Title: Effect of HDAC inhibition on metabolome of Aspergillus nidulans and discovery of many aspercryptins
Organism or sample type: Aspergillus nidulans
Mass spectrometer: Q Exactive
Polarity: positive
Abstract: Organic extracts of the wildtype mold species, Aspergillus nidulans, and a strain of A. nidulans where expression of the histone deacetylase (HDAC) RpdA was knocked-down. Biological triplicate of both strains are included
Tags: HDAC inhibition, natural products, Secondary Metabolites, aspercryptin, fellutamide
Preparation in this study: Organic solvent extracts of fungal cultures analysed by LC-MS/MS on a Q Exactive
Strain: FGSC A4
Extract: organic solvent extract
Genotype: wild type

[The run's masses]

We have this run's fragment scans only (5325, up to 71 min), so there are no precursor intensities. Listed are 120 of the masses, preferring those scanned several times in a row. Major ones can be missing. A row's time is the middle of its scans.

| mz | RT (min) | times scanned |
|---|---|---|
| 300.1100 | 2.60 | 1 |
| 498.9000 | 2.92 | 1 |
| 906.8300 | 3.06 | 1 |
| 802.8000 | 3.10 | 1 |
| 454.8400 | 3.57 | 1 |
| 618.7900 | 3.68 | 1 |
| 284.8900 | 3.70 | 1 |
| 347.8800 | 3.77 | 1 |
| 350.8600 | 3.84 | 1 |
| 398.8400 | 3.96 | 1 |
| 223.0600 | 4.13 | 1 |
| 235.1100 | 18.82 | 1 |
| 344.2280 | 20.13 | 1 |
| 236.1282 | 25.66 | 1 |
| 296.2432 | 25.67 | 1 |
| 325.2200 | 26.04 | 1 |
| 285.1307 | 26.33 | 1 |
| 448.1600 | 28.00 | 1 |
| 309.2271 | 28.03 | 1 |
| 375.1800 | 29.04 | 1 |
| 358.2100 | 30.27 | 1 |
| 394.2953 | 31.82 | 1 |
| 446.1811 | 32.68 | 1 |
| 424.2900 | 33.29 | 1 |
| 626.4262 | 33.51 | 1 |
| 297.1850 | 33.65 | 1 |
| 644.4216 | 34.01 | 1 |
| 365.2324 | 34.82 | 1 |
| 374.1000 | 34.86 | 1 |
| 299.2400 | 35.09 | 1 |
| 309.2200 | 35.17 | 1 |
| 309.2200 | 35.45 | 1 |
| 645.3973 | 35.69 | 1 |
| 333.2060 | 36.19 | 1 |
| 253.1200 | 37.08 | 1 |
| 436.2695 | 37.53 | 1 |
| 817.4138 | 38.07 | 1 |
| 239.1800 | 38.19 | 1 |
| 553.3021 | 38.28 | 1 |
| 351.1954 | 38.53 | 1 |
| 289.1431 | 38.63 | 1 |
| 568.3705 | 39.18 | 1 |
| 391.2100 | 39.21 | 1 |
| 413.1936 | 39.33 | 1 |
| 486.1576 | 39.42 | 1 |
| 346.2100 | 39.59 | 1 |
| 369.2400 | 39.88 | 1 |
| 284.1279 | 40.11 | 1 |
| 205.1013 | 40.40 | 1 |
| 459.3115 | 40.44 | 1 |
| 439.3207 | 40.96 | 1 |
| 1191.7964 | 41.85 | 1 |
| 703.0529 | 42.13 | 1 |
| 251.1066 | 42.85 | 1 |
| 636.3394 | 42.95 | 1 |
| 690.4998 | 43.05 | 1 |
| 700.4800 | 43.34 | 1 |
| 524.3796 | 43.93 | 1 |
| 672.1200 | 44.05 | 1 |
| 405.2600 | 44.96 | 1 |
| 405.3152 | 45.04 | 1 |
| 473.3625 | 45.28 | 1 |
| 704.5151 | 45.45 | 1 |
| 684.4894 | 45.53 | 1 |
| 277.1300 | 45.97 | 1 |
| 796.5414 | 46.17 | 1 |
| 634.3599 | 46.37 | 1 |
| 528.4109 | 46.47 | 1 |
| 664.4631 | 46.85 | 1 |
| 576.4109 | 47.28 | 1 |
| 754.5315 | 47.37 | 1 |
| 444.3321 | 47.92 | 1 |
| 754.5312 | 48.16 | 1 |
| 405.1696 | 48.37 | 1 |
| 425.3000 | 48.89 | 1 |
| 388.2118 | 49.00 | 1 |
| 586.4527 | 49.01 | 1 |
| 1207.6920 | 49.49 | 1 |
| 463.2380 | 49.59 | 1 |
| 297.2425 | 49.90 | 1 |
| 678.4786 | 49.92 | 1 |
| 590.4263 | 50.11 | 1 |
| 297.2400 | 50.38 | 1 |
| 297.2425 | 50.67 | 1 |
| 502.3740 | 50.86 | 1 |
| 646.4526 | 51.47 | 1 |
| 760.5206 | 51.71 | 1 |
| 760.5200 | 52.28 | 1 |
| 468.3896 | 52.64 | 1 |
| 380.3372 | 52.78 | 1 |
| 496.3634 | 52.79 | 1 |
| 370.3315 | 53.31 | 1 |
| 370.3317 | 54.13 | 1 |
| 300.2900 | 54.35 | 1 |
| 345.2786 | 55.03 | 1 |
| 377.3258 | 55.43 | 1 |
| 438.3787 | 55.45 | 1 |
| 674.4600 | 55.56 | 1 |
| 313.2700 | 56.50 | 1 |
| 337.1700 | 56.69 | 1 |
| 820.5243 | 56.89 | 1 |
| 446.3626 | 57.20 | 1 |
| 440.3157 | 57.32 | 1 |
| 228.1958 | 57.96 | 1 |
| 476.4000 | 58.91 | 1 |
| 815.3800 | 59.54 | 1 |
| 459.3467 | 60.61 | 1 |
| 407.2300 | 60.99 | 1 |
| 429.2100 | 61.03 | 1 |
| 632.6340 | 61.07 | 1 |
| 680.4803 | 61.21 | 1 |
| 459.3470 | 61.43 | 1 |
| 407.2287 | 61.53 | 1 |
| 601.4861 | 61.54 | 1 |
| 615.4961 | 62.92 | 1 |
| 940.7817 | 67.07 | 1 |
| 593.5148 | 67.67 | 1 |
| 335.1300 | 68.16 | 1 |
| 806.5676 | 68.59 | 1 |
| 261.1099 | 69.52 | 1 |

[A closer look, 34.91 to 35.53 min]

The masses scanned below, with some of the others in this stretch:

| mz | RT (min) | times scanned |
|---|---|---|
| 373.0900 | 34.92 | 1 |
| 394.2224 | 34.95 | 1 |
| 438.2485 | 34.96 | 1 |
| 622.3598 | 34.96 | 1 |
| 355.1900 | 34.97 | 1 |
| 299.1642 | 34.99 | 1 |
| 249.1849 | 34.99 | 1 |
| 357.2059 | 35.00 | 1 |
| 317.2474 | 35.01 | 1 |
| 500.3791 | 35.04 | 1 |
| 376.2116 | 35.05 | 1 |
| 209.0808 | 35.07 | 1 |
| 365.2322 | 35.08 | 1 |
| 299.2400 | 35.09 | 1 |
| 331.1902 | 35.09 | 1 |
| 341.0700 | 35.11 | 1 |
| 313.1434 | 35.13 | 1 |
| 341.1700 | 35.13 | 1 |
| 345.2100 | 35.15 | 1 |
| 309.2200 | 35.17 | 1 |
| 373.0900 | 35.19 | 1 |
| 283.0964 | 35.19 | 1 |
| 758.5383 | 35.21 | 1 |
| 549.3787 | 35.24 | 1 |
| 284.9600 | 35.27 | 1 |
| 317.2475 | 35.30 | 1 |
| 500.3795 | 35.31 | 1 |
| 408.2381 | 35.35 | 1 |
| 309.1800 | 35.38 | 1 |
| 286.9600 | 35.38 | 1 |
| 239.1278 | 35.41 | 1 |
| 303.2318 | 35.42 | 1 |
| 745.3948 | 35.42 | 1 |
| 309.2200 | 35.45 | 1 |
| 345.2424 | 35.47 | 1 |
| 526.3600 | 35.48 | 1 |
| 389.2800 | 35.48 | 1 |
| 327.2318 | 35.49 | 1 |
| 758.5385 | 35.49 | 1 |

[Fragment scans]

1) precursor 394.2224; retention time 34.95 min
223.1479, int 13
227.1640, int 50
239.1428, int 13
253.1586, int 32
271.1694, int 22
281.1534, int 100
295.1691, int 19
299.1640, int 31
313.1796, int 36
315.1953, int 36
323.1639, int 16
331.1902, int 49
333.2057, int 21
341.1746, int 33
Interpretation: Likely formula C21H28O6 ([M+NH4]+, ion C21H32NO6+).
Peaks: 341.1746 = C21H25O4+ (2 H2O + NH3 lost); 331.1902 = C20H27O4+ (CH5NO2 lost); 323.1639 = C21H23O3+; 315.1953 = C20H27O3+ (CH5NO3 lost); 313.1796 = C20H25O3+; 299.1640 = C19H23O3+; 295.1691 = C20H23O2+; 281.1534 = C19H21O2+; 271.1694 = C18H23O2+; 253.1586 = C18H21O+; 227.1640 = C13H23O3+

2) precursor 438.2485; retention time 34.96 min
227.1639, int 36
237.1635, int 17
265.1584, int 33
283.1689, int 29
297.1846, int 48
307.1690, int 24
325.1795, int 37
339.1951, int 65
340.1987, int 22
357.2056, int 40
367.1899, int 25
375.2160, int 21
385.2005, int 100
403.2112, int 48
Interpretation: Likely formula C23H32O7 ([M+NH4]+, ion C23H36NO7+).

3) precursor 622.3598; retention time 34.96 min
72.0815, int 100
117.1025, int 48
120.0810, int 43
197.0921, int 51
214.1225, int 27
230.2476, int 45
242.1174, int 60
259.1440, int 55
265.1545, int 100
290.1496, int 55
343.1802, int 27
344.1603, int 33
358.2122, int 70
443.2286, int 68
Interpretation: Small ions: 120.0810 C8H10N+, 117.1025 C5H13N2O+, 72.0815 C4H10N+.

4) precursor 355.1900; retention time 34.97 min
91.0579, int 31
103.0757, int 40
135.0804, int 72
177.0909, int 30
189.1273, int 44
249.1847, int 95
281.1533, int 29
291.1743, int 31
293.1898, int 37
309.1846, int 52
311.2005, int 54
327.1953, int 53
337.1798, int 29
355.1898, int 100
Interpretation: Composition C22H27O4+; not identified further.
Peaks: 355.1898 = C22H27O4+ (precursor); 337.1798 = C22H25O3+ (H2O lost); 327.1953 = C21H27O3+ (CO lost); 311.2005 = C21H27O2+ (CO2 lost); 309.1846 = C21H25O2+ (CH2O2 lost); 293.1898 = C21H25O+ (CH2O3 lost); 291.1743 = C21H23O+ (CH2O2 + H2O lost); 281.1533 = C19H21O2+ (C3H6O2 lost); 189.1273 = C13H17O+; 177.0909 = C11H13O2+; 135.0804 = C9H11O+; 103.0757 = C5H11O2+

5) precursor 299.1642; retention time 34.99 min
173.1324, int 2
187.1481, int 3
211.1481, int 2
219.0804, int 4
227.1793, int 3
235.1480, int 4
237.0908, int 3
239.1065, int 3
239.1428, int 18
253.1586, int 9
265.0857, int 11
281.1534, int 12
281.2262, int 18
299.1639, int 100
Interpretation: Mass differences fit H2O to 281.1534, CH2O2 to 253.1586, C2H4O2 to 239.1428, CH2O2 + H2O to 235.1480. Small ions: 173.1324 C13H17+.

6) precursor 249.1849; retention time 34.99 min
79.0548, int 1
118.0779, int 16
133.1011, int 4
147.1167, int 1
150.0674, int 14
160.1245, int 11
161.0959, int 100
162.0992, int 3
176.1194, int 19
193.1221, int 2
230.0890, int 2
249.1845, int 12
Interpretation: Likely formula C16H24O2 ([M+H]+, ion C16H25O2+).
Peaks: 249.1845 = C16H25O2+ (precursor); 176.1194 = C12H16O+•; 161.0959 = C11H13O+ (C5H12O lost); 160.1245 = C12H16+•; 150.0674 = C9H10O2+•; 118.0779 = C9H10+•

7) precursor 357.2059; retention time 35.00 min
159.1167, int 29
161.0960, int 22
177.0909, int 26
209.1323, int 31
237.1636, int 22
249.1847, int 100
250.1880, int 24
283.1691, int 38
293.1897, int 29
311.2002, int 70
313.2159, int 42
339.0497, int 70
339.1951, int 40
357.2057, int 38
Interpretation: Composition C22H29O4+; not identified further.
Peaks: 357.2057 = C22H29O4+ (precursor); 339.1951 = C22H27O3+ (H2O lost); 313.2159 = C21H29O2+ (CO2 lost); 293.1897 = C21H25O+ (CH2O2 + H2O lost); 283.1691 = C19H23O2+ (C3H6O2 lost); 249.1847 = C16H25O2+; 237.1636 = C18H21+; 209.1323 = C16H17+; 177.0909 = C11H13O2+; 161.0960 = C11H13O+; 159.1167 = C12H15+

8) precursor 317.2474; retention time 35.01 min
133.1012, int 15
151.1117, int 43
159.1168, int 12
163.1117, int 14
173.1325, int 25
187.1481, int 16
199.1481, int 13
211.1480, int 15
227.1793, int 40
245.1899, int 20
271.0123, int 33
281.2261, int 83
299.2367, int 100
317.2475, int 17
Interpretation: Composition C21H33O2+; not identified further.
Possible structures for C21H32O2 [M+H]+ (probability): 0.04 CC(=O)C1CCC2C3CCC4(C)CC(=O)CCC4C3CCC12C; 0.03 C=CC12CCC(C)(O)CC1=CCC1C2CCC2(C)C(O)CCC12; 0.03 pregnenolone, CC(=O)C1CCC2C3CC=C4CC(O)CCC4(C)C3CCC12C; 0.90 none of these
Peaks: 317.2475 = C21H33O2+ (precursor); 299.2367 = C21H31O+ (H2O lost); 281.2261 = C21H29+ (2 H2O lost); 245.1899 = C17H25O+ (C4H8O lost); 227.1793 = C17H23+ (C4H10O2 lost); 199.1481 = C15H19+; 187.1481 = C14H19+; 173.1325 = C13H17+; 163.1117 = C11H15O+; 159.1168 = C12H15+; 151.1117 = C10H15O+; 133.1012 = C10H13+

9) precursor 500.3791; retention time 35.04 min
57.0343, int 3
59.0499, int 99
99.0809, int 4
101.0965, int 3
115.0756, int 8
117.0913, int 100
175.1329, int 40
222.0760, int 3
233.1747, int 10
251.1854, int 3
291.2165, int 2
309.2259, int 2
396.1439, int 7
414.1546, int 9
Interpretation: Likely PPG (8), CC(O)COC(C)COC(C)COC(C)COC(C)COC(C)COC(C)COC(C)CO (C24H50O9, [M+NH4]+). Class: Organooxygen compounds.
Possible structures for C24H50O9 [M+NH4]+ (probability): 0.71 PPG (8), CC(O)COC(C)COC(C)COC(C)COC(C)COC(C)COC(C)COC(C)CO; 0.06 CC(O)COC(C)COC(C)COC(C)COCC(C)OCC(C)OCC(C)OCC(C)O; 0.23 none of these
Peaks: 233.1747 = C12H25O4+; 175.1329 = C9H19O3+; 117.0913 = C6H13O2+; 115.0756 = C6H11O2+; 59.0499 = C3H7O+

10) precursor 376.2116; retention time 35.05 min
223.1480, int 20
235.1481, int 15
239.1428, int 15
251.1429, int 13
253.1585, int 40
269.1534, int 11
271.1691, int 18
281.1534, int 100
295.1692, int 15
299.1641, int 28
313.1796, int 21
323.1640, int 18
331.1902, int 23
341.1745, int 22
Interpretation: Composition C21H30NO5+; not identified further.
Peaks: 341.1745 = C21H25O4+ (H2O + NH3 lost); 331.1902 = C20H27O4+ (CH3NO lost); 323.1640 = C21H23O3+ (2 H2O + NH3 lost); 313.1796 = C20H25O3+ (CH5NO2 lost); 299.1641 = C19H23O3+ (C2H7NO2 lost); 295.1692 = C20H23O2+; 281.1534 = C19H21O2+; 271.1691 = C18H23O2+; 269.1534 = C18H21O2+; 253.1585 = C18H21O+; 251.1429 = C18H19O+; 239.1428 = C17H19O+; 235.1481 = C18H19+; 223.1480 = C17H19+

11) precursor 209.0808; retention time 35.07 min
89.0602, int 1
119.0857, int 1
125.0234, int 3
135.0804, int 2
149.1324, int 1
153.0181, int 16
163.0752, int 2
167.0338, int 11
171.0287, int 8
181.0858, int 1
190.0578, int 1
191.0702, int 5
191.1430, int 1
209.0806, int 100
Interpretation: Likely formula C11H12O4 ([M+H]+, ion C11H13O4+).
Peaks: 209.0806 = C11H13O4+ (precursor); 191.0702 = C11H11O3+ (H2O lost); 181.0858 = C10H13O3+ (CO lost); 167.0338 = C8H7O4+ (C3H6 lost); 163.0752 = C10H11O2+ (CH2O2 lost); 153.0181 = C7H5O4+ (C4H8 lost); 135.0804 = C9H11O+ (C2H2O3 lost); 125.0234 = C6H5O3+ (C5H8O lost); 119.0857 = C9H11+ (C2H2O4 lost); 89.0602 = C4H9O2+

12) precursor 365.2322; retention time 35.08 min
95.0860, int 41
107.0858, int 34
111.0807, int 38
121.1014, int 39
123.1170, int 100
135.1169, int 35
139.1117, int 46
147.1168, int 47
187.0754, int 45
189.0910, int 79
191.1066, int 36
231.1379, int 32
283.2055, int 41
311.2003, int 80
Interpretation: Composition C21H33O5+; not identified further.
Peaks: 311.2003 = C21H27O2+ (3 H2O lost); 283.2055 = C20H27O+; 231.1379 = C15H19O2+; 191.1066 = C12H15O2+; 189.0910 = C12H13O2+; 187.0754 = C12H11O2+; 147.1168 = C11H15+; 139.1117 = C9H15O+; 135.1169 = C10H15+; 123.1170 = C9H15+; 121.1014 = C9H13+; 111.0807 = C7H11O+; 107.0858 = C8H11+; 95.0860 = C7H11+

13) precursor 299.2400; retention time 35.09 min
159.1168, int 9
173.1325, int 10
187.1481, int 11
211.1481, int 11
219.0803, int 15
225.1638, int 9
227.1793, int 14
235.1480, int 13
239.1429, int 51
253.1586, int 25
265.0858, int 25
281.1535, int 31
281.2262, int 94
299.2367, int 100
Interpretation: Unassigned.

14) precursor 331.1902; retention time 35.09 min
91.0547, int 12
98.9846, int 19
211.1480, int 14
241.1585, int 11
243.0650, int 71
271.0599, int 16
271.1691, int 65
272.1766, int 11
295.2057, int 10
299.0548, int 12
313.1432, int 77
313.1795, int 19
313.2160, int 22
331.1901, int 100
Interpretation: Likely formula C20H26O4 ([M+H]+, ion C20H27O4+).

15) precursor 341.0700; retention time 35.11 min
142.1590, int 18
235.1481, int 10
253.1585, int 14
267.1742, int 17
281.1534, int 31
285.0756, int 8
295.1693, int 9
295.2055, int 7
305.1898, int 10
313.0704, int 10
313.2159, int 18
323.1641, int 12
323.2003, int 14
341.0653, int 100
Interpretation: No confident match or formula.

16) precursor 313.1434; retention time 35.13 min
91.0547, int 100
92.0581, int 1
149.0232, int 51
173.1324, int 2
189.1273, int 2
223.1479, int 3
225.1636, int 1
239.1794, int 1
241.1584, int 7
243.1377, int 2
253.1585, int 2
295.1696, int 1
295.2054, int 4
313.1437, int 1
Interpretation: Composition C19H21O4+; not identified further. Class: Benzene and substituted derivatives.
Peaks: 313.1437 = C19H21O4+ (precursor); 241.1584 = C17H21O+ (C2O3 lost); 149.0232 = C8H5O3+; 91.0547 = C7H7+

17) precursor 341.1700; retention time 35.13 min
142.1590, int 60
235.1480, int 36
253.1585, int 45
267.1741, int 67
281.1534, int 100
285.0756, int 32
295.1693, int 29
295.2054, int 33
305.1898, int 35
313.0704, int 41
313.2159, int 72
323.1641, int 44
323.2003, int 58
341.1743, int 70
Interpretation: Small ions: 142.1590 C9H20N+.

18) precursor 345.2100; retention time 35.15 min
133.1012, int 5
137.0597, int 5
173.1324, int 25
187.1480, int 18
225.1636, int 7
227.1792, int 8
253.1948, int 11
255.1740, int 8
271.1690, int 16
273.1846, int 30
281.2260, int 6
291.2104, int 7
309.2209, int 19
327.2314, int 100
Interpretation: Probably not a sample metabolite as such: calcium adduct ion, CaC17H36NOCl+.

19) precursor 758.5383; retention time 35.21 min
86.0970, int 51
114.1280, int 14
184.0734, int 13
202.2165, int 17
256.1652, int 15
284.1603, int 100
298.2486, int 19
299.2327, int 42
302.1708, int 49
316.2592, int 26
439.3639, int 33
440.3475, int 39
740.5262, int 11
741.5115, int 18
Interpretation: Tentatively Aspercryptin A1, CCCCCCCCCCC(CO)NC(=O)C(CC(N)=O)NC(=O)C(CCCCCC)NC(=O)C(NC(=O)C(NC(=O)C(N)CO)C(C)O)C(C)CC or a related isomer (C37H71N7O9, [M+H]+). Class: Carboxylic acids and derivatives.
Possible structures for C37H71N7O9 [M+H]+ (probability): 0.41 Aspercryptin A1, CCCCCCCCCCC(CO)NC(=O)C(CC(N)=O)NC(=O)C(CCCCCC)NC(=O)C(NC(=O)C(NC(=O)C(N)CO)C(C)O)C(C)CC; 0.59 none of these
Peaks: 741.5115 = C37H69N6O9+ (NH3 lost); 440.3475 = C22H44N6O3+•; 256.1652 = C10H20N6O2+•; 202.2165 = C12H28NO+; 114.1280 = C7H16N+; 86.0970 = C5H12N+

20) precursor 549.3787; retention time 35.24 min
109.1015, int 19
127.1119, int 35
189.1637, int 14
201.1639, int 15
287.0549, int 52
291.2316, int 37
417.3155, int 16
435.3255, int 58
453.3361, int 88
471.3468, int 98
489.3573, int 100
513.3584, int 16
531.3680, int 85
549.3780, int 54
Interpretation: Composition C32H53O7+; not identified further.
Peaks: 549.3780 = C32H53O7+ (precursor); 531.3680 = C32H51O6+ (H2O lost); 513.3584 = C32H49O5+ (2 H2O lost); 489.3573 = C30H49O5+ (C2H4O2 lost); 471.3468 = C30H47O4+ (C2H6O3 lost); 453.3361 = C30H45O3+; 435.3255 = C30H43O2+; 417.3155 = C30H41O+; 291.2316 = C19H31O2+; 201.1639 = C15H21+; 189.1637 = C14H21+; 127.1119 = C8H15O+; 109.1015 = C8H13+

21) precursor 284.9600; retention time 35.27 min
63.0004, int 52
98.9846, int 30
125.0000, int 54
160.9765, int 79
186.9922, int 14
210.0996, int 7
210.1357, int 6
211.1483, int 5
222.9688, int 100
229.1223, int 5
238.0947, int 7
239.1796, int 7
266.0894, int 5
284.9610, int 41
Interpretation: Putatively Tris(2-chloroethyl) phosphate (C6H12Cl3O4P, [M+H]+): O=P(OCCCl)(OCCCl)OCCCl. Belongs to Organic phosphoric acids and derivatives.

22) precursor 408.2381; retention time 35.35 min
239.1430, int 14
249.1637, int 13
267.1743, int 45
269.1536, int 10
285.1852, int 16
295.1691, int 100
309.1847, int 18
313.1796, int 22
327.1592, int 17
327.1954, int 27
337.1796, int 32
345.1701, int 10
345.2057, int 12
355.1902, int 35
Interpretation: Likely formula C22H30O6 ([M+NH4]+, ion C22H34NO6+).
Peaks: 355.1902 = C22H27O4+ (2 H2O + NH3 lost); 345.2057 = C21H29O4+ (CH5NO2 lost); 345.1701 = C20H25O5+; 337.1796 = C22H25O3+; 327.1954 = C21H27O3+; 327.1592 = C20H23O4+; 313.1796 = C20H25O3+; 309.1847 = C21H25O2+; 295.1691 = C20H23O2+; 285.1852 = C19H25O2+; 267.1743 = C19H23O+; 249.1637 = C19H21+

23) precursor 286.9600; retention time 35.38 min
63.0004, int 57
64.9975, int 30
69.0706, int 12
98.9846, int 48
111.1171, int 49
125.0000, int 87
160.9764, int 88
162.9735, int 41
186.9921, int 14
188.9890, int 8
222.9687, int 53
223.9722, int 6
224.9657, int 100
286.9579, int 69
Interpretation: Small ions: 69.0706 C5H9+.

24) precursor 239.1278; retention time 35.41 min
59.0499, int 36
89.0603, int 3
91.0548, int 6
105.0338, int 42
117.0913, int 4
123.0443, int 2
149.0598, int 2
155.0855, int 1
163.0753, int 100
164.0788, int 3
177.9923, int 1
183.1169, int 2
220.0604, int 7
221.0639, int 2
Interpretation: Likely formula C13H18O4 ([M+H]+, ion C13H19O4+).
Possible structures for C13H18O4 [M+H]+ (probability): 0.14 2-[2-(2-methoxyethoxy)ethoxy]-1-phenylethanone, COCCOCCOCC(=O)c1ccccc1; 0.09 1-(2-hydroxypropoxy)propan-2-yl benzoate, CC(O)COCC(C)OC(=O)c1ccccc1; 0.77 none of these
Peaks: 163.0753 = C10H11O2+ (C3H8O2 lost); 105.0338 = C7H5O+; 91.0548 = C7H7+; 59.0499 = C3H7O+

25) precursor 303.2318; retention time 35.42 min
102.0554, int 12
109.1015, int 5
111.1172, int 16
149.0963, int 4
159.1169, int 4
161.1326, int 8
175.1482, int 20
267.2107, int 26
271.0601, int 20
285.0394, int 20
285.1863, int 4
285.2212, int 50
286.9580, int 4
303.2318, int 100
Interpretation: Composition C20H31O2+; not identified further.
Possible structures for C20H30O2 [M+H]+ (probability): 0.07 Mibolerone, CC1CC2=CC(=O)CCC2C2CCC3(C)C(CCC3(C)O)C12; 0.04 CC(O)C1CCC2C3CCC4=CC(=O)CC4(C)C3CCC12C; 0.03 Norethandrolone, CCC1(O)CCC2C3CCC4=CC(=O)CCC4C3CCC21C; 0.86 none of these
Peaks: 303.2318 = C20H31O2+ (precursor); 285.2212 = C20H29O+ (H2O lost); 267.2107 = C20H27+ (2 H2O lost); 175.1482 = C13H19+; 161.1326 = C12H17+; 159.1169 = C12H15+; 149.0963 = C10H13O+; 111.1172 = C8H15+; 109.1015 = C8H13+

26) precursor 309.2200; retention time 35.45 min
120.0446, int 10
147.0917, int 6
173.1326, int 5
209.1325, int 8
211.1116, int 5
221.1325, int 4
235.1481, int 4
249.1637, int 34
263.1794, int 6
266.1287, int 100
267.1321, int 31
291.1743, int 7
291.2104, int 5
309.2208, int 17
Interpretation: Small ions: 173.1326 C13H17+.

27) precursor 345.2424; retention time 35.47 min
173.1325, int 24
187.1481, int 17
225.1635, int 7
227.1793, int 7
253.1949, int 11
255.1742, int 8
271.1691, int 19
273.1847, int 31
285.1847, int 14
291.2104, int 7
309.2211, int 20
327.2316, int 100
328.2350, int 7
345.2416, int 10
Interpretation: Composition C22H33O3+; not identified further.
Peaks: 345.2416 = C22H33O3+ (precursor); 327.2316 = C22H31O2+ (H2O lost); 309.2211 = C22H29O+ (2 H2O lost); 291.2104 = C22H27+ (3 H2O lost); 285.1847 = C19H25O2+ (C3H8O lost); 273.1847 = C18H25O2+ (C4H8O lost); 271.1691 = C18H23O2+ (C4H10O lost); 255.1742 = C18H23O+ (C4H10O2 lost); 253.1949 = C19H25+ (C3H8O3 lost); 227.1793 = C17H23+; 225.1635 = C17H21+; 187.1481 = C14H19+; 173.1325 = C13H17+

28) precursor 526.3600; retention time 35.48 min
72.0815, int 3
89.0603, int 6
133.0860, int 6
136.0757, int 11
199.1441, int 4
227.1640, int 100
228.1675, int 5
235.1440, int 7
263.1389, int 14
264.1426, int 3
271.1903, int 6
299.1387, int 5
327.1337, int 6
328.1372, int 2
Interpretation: Small ions: 136.0757 C8H10NO+, 133.0860 C6H13O3+, 89.0603 C4H9O2+.

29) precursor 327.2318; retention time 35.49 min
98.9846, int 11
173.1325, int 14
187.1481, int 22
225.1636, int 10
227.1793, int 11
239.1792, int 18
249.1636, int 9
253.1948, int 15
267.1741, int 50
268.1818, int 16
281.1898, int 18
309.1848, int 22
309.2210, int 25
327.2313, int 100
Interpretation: Composition C22H31O2+; not identified further. This ion alone may not settle the call.
Peaks: 327.2313 = C22H31O2+ (precursor); 309.2210 = C22H29O+ (H2O lost); 281.1898 = C20H25O+ (C2H6O lost); 267.1741 = C19H23O+ (C3H8O lost); 249.1636 = C19H21+; 239.1792 = C18H23+ (C4H8O2 lost); 227.1793 = C17H23+; 225.1636 = C17H21+; 187.1481 = C14H19+; 173.1325 = C13H17+

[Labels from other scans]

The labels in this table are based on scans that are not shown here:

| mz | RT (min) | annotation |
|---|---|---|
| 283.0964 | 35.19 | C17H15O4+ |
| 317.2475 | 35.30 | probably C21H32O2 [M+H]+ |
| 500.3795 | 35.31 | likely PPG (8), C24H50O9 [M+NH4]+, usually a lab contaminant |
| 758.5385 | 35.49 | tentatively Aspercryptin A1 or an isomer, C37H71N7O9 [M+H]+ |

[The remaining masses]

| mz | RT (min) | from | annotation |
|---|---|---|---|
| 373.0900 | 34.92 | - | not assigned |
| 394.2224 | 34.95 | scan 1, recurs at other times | probably C21H28O6 [M+NH4]+ (perhaps background, or a peak's tail) |
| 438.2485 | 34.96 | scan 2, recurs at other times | probably C23H32O7 [M+NH4]+ (perhaps background, or a peak's tail) |
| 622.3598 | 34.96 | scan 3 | not assigned |
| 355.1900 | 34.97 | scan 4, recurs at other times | C22H27O4+ (perhaps background, or a peak's tail) |
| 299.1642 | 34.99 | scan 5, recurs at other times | not assigned (perhaps background, or a peak's tail) |
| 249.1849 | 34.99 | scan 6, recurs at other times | probably C16H24O2 [M+H]+ (perhaps background, or a peak's tail) |
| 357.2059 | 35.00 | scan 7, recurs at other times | C22H29O4+ (perhaps background, or a peak's tail) |
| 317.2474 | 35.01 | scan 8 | C21H33O2+ |
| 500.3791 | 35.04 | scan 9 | likely PPG (8), C24H50O9 [M+NH4]+, usually a lab contaminant |
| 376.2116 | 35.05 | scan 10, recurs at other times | C21H30NO5+ (perhaps background, or a peak's tail) |
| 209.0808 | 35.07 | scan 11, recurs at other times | probably C11H12O4 [M+H]+ (perhaps background, or a peak's tail) |
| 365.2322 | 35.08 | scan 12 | C21H33O5+ |
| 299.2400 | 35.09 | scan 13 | not assigned |
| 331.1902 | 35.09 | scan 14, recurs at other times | probably C20H26O4 [M+H]+ (perhaps background, or a peak's tail) |
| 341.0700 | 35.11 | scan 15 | not assigned |
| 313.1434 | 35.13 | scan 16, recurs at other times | C19H21O4+ (perhaps background, or a peak's tail) |
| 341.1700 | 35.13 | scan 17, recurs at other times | not assigned (perhaps background, or a peak's tail) |
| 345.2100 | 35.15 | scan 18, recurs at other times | probably a calcium adduct ion (perhaps background, or a peak's tail) |
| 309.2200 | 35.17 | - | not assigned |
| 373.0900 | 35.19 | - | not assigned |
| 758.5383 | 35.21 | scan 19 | tentatively Aspercryptin A1 or an isomer, C37H71N7O9 [M+H]+ |
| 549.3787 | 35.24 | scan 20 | C32H53O7+ |
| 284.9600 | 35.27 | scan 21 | putatively Tris(2-chloroethyl) phosphate, C6H12Cl3O4P [M+H]+, usually a lab contaminant |
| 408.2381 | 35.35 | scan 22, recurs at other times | probably C22H30O6 [M+NH4]+ (perhaps background, or a peak's tail) |
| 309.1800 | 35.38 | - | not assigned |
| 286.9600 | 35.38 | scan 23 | not assigned |
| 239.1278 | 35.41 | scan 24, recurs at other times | probably C13H18O4 [M+H]+ (perhaps background, or a peak's tail) |
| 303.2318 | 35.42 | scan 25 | C20H31O2+ |
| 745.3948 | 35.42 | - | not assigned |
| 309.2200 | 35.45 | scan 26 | not assigned |
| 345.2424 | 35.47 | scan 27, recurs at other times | C22H33O3+ (perhaps background, or a peak's tail) |
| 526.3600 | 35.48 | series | likely a PEG-type polymer or detergent, in a series 44.026 Da apart in neutral mass |
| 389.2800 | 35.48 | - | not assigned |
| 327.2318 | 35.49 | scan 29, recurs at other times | probably C22H31O2+ (perhaps background, or a peak's tail) |